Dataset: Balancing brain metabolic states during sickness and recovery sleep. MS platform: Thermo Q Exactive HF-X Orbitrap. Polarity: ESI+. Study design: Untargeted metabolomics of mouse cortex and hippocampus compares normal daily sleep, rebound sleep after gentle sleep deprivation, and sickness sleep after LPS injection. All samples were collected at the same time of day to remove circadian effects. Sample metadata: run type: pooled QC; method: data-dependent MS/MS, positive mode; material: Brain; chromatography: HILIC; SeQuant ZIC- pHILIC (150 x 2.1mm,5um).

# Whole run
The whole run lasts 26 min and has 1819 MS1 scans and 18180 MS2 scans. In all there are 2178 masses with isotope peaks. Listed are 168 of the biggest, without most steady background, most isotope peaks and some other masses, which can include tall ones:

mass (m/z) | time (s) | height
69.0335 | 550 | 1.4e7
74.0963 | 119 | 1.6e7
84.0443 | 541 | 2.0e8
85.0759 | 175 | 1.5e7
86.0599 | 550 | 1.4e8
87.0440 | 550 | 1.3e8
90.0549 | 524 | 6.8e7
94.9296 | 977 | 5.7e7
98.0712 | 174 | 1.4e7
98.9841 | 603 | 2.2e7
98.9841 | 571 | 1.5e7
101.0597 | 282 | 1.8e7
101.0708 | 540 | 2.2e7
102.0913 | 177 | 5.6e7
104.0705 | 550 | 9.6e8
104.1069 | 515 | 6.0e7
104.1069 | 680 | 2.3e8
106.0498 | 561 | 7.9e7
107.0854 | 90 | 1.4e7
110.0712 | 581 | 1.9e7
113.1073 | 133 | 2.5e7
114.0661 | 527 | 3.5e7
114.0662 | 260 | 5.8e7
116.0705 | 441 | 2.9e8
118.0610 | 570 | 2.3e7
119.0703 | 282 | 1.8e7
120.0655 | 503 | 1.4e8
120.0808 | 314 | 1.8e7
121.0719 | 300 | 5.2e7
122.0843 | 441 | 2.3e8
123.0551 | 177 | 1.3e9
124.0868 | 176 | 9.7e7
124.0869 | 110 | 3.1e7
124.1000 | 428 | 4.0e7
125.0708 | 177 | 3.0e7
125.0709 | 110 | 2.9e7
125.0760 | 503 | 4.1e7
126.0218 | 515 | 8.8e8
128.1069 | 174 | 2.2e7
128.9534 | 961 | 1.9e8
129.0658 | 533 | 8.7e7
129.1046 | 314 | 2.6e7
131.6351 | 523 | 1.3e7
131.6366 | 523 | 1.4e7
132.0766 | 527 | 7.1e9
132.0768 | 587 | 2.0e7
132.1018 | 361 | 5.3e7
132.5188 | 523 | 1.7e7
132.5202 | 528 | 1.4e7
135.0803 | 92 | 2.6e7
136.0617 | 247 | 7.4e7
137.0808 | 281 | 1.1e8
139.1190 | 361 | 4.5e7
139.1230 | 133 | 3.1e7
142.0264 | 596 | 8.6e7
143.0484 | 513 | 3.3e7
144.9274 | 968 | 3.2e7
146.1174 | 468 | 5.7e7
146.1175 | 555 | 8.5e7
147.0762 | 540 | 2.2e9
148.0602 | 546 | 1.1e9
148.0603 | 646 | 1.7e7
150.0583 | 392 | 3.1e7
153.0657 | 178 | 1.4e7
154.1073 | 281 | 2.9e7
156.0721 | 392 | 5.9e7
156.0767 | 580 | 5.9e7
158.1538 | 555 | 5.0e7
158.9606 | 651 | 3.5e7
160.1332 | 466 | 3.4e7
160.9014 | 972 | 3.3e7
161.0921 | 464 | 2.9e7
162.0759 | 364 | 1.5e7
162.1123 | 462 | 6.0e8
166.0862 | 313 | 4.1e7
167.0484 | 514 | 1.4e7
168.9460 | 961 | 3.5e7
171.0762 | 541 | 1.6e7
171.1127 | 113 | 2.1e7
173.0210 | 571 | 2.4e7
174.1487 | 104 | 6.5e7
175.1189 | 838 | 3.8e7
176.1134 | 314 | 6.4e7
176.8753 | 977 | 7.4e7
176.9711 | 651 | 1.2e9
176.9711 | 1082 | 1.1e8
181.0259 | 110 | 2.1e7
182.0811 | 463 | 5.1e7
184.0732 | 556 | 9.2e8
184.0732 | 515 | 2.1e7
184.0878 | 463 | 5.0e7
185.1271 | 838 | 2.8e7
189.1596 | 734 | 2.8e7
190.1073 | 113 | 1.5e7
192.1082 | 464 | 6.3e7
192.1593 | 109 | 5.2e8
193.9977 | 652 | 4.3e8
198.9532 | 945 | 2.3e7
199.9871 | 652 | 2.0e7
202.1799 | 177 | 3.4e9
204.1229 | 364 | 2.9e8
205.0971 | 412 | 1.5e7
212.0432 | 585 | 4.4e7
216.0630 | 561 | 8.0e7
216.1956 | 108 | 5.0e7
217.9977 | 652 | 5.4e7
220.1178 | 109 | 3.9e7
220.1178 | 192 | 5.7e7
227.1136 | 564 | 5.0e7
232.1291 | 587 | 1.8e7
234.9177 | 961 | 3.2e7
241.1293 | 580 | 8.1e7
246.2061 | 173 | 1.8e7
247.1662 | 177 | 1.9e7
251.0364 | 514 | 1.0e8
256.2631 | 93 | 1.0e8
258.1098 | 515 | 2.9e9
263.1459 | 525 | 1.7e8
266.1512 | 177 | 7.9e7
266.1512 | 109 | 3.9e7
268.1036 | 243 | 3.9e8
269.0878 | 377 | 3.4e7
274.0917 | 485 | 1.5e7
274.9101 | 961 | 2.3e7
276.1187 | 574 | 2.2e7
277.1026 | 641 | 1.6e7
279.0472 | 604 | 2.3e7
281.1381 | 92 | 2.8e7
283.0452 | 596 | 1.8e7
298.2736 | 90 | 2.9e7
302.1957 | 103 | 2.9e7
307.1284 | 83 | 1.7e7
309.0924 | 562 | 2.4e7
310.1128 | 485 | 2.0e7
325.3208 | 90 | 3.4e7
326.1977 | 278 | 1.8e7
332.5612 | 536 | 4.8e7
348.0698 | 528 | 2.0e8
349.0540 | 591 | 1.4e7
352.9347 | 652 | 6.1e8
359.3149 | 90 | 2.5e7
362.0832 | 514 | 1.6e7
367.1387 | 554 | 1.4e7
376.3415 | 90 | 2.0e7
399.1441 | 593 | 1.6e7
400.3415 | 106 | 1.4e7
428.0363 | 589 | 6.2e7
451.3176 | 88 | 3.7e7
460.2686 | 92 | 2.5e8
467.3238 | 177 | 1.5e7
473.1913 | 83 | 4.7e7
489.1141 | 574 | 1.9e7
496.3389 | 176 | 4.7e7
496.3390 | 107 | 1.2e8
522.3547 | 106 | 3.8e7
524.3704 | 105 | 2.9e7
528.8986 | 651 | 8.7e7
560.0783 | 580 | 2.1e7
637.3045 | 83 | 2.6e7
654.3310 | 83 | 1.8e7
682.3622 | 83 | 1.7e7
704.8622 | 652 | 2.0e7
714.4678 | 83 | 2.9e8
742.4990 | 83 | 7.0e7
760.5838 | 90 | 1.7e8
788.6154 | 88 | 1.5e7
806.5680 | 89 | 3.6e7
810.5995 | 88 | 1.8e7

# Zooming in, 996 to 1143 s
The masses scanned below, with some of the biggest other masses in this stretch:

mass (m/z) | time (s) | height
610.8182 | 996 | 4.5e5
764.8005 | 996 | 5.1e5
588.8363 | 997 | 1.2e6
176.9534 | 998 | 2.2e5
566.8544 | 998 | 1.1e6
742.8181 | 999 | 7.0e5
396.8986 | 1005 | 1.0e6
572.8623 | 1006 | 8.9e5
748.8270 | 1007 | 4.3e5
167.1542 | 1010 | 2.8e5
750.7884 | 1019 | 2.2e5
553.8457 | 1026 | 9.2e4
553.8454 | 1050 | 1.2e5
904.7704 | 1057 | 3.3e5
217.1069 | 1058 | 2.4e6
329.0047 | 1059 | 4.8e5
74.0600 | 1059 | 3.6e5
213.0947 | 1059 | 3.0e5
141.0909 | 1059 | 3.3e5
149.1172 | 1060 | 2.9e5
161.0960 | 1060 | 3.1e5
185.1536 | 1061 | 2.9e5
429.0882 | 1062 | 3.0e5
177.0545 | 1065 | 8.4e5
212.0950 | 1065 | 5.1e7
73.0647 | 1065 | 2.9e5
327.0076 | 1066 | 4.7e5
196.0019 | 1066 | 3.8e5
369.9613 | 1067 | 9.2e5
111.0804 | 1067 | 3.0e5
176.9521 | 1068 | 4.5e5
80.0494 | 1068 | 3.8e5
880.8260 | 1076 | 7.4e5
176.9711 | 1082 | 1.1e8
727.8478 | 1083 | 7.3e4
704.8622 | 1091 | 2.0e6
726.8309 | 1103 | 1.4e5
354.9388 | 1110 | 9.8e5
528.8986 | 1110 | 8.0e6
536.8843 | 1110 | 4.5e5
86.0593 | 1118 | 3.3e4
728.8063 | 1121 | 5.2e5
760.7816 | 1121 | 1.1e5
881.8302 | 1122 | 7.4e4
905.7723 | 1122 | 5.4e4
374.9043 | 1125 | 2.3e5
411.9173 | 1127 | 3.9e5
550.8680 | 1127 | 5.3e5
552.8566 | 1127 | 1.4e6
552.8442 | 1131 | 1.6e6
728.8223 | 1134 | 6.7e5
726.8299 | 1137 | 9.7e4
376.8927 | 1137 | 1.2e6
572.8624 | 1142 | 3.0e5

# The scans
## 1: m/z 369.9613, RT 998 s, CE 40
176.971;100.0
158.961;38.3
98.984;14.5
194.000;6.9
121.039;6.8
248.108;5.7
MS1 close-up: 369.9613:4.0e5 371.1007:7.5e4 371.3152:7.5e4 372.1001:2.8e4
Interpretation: Likely inorganic or metal-containing ion. (p = 0.80)

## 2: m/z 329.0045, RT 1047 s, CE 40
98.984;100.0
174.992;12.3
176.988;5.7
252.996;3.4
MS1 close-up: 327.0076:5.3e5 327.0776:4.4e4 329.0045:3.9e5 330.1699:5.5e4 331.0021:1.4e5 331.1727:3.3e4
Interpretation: Tentative composition C9H19Cl3O4P+. The selected precursor is its M+2 isotope peak. (p = 0.76)

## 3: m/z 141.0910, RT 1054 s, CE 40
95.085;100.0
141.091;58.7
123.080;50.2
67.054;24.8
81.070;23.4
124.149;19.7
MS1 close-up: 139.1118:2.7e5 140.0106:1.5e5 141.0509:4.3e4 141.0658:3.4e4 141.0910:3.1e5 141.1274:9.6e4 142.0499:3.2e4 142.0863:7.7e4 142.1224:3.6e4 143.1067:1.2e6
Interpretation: Ion C8H13O2+, likely [M+H]+ of C8H12O2; structure open. (p = 0.89).
Annotated peaks: 141.091: C8H13O2+ precursor | 123.080: C8H11O+ | 95.085: C7H11+ | 81.070: C6H9+ | 67.054: C5H7+

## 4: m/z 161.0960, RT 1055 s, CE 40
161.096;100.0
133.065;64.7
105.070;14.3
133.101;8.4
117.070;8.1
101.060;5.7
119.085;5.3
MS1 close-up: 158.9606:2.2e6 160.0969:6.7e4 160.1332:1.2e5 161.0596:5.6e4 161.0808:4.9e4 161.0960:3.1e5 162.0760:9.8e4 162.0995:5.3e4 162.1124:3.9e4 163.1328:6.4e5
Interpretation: Ion formula C11H13O+; adduct and structure open. May be an in-source fragment. (p = 1.00).
Annotated peaks: 161.096: C11H13O+ precursor | 133.101: C10H13+ | 133.065: C9H9O+ | 119.085: C9H11+ | 117.070: C9H9+ | 105.070: C8H9+

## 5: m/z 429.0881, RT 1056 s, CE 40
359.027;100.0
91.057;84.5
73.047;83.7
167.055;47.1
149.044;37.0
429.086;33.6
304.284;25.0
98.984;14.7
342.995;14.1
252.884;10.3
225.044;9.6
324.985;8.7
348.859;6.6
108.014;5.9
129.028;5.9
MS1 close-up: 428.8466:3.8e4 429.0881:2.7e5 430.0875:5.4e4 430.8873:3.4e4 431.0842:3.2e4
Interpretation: Likely siloxane background ion. (p = 0.95)

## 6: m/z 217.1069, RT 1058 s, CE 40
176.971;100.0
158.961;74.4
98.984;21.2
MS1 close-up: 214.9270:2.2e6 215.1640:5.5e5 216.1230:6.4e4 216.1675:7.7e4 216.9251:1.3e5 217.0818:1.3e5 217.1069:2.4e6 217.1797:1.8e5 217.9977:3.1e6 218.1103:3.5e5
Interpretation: Likely inorganic or metal-containing ion. (p = 0.80)

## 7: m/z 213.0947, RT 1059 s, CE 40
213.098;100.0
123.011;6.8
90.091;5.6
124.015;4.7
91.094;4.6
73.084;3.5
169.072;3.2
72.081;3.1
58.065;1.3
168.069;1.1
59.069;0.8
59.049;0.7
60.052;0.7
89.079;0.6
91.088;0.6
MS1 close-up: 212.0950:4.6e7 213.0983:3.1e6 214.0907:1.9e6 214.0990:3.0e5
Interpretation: Small ions: 90.091 C4H12NO+, 59.049 C3H7O+, 58.065 C3H8N+. The spectrum may be mixed.

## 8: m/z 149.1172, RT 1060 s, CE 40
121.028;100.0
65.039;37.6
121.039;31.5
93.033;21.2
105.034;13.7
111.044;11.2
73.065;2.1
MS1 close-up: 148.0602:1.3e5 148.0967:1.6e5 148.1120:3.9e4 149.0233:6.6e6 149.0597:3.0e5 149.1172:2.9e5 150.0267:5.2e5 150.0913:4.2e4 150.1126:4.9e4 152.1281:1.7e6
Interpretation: Tentative composition C7H17O3+. The spectrum may be mixed.

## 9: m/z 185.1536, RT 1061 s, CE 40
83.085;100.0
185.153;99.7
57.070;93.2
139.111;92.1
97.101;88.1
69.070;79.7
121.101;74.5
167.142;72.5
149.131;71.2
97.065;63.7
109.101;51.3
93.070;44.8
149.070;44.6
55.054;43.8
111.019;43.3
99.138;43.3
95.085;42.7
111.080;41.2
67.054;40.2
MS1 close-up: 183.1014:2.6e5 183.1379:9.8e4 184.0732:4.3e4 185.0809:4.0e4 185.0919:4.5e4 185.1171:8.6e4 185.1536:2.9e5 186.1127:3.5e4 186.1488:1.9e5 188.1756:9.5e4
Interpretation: Ion C11H21O2+, likely [M+H]+ of C11H20O2; structure open. (p = 0.99). Class: Lactones.
Annotated peaks: 185.153: C11H21O2+ precursor | 167.142: C11H19O+ | 139.111: C9H15O+ | 121.101: C9H13+ | 111.080: C7H11O+ | 109.101: C8H13+ | 97.101: C7H13+ | 97.065: C6H9O+ | 95.085: C7H11+ | 93.070: C7H9+ | 83.085: C6H11+ | 69.070: C5H9+ | 67.054: C5H7+ | 57.070: C4H9+ | 55.054: C4H7+

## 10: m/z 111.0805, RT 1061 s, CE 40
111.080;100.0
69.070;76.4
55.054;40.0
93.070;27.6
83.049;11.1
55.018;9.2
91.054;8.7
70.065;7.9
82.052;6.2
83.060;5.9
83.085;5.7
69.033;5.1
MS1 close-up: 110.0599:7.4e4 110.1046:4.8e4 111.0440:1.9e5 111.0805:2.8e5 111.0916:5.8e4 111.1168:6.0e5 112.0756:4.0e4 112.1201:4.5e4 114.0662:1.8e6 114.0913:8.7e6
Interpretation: Neutral losses: H2O to 93.070, C2H2O to 69.070. Small ions: 93.070 C7H9+, 83.085 C6H11+, 83.060 C4H7N2+, 83.049 C5H7O+, 70.065 C4H8N+, 69.070 C5H9+, 69.033 C4H5O+, 55.054 C4H7+, 55.018 C3H3O+. The spectrum may be mixed.

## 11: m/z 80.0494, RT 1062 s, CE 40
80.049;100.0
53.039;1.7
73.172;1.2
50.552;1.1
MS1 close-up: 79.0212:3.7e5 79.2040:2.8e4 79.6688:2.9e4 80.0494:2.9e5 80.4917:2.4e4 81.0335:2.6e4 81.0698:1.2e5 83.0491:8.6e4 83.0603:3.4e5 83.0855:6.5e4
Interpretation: Ion formula C5H6N+; adduct and structure open. Another ion of the same compound would help confirm this.

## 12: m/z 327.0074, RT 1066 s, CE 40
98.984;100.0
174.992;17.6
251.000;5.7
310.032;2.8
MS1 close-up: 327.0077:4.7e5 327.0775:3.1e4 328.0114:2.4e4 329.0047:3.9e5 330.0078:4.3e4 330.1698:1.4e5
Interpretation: Tentative composition C9H19Cl3O4P+. (p = 0.88) Class: Organic phosphoric acids and derivatives.

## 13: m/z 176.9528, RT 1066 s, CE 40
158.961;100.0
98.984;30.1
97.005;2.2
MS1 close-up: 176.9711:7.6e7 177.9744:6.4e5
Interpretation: Likely inorganic or metal-containing ion. (p = 0.80) The spectrum may be mixed.

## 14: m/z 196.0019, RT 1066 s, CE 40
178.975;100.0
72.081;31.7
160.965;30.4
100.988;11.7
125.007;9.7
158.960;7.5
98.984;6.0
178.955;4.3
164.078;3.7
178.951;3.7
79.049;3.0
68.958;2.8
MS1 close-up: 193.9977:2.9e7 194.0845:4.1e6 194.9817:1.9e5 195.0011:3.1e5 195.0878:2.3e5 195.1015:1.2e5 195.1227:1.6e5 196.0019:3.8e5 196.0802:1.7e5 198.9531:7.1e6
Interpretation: Likely inorganic or metal-containing ion. (p = 0.80)

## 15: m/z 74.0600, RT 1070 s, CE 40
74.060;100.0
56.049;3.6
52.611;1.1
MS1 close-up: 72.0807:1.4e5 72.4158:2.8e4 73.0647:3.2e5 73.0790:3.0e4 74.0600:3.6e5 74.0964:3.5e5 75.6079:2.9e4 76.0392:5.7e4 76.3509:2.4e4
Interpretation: Ion C3H8NO+, likely [M+H]+ of C3H7NO; structure open. This scan alone may not settle the call. (p = 0.83).
Ranked candidates for C3H7NO [M+H]+: Aminoacetone, CC(=O)CN, p=35% | Propanamide, CCC(N)=O, p=8% | 2-aminoprop-2-en-1-ol, C=C(N)CO, p=3% | something else, p=54%
Annotated peaks: 74.060: C3H8NO+ precursor | 56.049: C3H6N+

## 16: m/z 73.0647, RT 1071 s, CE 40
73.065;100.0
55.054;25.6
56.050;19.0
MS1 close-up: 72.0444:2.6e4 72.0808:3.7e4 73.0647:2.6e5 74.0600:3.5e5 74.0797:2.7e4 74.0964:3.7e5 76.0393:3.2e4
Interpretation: Ion C4H9O+, likely [M+H]+ of C4H8O; structure open. (p = 0.95). Class: Organooxygen compounds.
Ranked candidates for C4H8O [M+H]+: 2-methylpropanal, CC(C)C=O, p=8% | Butanone, CCC(C)=O, p=8% | Butanal, CCCC=O, p=8% | something else, p=76%
Annotated peaks: 73.065: C4H9O+ precursor | 55.054: C4H7+

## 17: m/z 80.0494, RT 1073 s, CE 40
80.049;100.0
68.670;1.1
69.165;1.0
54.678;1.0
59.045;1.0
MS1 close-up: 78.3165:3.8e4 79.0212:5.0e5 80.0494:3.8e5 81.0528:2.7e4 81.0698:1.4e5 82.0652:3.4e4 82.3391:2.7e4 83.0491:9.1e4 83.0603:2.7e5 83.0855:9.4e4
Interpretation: Ion formula C5H6N+; adduct and structure open. May be an in-source fragment.

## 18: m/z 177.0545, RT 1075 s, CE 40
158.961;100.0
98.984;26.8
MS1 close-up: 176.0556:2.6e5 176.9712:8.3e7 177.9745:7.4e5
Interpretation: Reads as calcium adduct ion (CaC4H13N2O3+). (p = 0.64) The spectrum may be mixed.

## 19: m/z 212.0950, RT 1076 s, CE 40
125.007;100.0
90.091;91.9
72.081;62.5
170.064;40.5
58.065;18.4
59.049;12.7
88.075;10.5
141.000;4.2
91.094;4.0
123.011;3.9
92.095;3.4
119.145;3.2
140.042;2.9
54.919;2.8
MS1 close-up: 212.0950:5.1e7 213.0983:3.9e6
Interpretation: Ion C7H18NO4S+, likely [M+H]+ of C7H17NO4S; structure open. (p = 0.74). Class: Organic sulfonic acids and derivatives.
Ranked candidates for C7H17NO4S [M+H]+: C[N+](C)(CCO)CCCS(=O)(=O)[O-], p=34% | CCN(CCO)CCCS(=O)(=O)O (in silico), p=4% | something else, p=62%
Annotated peaks: 90.091: C4H12NO+ | 88.075: C4H10NO+ | 72.081: C4H10N+ | 59.049: C3H7O+ | 58.065: C3H8N+

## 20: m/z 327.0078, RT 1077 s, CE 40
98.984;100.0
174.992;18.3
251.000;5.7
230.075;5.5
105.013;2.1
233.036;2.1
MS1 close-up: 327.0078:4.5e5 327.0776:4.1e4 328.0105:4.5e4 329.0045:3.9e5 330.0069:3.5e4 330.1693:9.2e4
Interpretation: Tentative composition C9H19Cl3O4P+. (p = 0.88) Class: Organic phosphoric acids and derivatives.

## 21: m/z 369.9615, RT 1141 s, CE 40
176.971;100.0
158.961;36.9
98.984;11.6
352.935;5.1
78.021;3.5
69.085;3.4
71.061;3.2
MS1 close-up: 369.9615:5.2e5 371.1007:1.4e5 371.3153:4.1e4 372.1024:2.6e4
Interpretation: Likely inorganic or metal-containing ion. (p = 0.80)

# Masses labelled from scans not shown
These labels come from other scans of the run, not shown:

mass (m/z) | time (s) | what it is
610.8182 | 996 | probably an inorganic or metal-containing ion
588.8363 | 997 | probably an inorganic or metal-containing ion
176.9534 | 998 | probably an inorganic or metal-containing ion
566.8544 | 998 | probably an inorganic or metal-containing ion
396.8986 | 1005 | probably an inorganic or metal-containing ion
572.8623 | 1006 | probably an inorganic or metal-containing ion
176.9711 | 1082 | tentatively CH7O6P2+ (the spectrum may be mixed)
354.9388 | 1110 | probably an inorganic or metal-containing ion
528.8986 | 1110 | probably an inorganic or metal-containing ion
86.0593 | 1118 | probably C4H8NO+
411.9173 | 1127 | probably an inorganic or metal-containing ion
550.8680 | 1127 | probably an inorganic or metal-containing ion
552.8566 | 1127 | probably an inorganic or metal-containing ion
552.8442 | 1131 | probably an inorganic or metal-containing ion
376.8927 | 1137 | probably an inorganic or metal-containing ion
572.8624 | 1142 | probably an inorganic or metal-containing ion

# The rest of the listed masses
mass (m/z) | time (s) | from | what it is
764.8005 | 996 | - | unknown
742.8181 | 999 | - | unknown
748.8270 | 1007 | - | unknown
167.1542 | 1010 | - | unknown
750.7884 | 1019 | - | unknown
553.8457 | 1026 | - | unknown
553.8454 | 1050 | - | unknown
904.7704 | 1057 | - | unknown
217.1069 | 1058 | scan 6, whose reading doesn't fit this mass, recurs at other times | unknown (perhaps background, or a peak's tail)
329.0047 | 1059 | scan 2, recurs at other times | perhaps an isotope peak of C9H19Cl3O4P+ (perhaps background, or a peak's tail)
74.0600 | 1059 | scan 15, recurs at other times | probably C3H7NO [M+H]+ (perhaps background, or a peak's tail)
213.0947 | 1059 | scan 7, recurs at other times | unknown (perhaps background, or a peak's tail)
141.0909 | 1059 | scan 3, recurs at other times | probably C8H12O2 [M+H]+ (perhaps background, or a peak's tail)
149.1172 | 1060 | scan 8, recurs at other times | tentatively C7H17O3+ (the spectrum may be mixed) (perhaps background, or a peak's tail)
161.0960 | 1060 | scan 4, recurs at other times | C11H13O+ (perhaps background, or a peak's tail)
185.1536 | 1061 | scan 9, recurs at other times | probably C11H20O2 [M+H]+ (perhaps background, or a peak's tail)
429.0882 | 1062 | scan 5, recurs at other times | probably a siloxane background ion (perhaps background, or a peak's tail)
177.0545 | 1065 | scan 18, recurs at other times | probably a calcium adduct ion (perhaps background, or a peak's tail)
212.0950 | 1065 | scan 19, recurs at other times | probably C7H17NO4S [M+H]+ (perhaps background, or a peak's tail)
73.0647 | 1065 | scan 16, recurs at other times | probably C4H8O [M+H]+ (perhaps background, or a peak's tail)
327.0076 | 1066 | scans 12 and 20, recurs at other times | tentatively C9H19Cl3O4P+ (perhaps background, or a peak's tail)
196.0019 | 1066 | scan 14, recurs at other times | probably an inorganic or metal-containing ion (perhaps background, or a peak's tail)
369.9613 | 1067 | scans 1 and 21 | probably an inorganic or metal-containing ion
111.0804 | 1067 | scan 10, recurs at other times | unknown (perhaps background, or a peak's tail)
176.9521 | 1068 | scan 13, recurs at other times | probably an inorganic or metal-containing ion (perhaps background, or a peak's tail)
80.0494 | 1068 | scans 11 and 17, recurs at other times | probably C5H6N+ (perhaps background, or a peak's tail)
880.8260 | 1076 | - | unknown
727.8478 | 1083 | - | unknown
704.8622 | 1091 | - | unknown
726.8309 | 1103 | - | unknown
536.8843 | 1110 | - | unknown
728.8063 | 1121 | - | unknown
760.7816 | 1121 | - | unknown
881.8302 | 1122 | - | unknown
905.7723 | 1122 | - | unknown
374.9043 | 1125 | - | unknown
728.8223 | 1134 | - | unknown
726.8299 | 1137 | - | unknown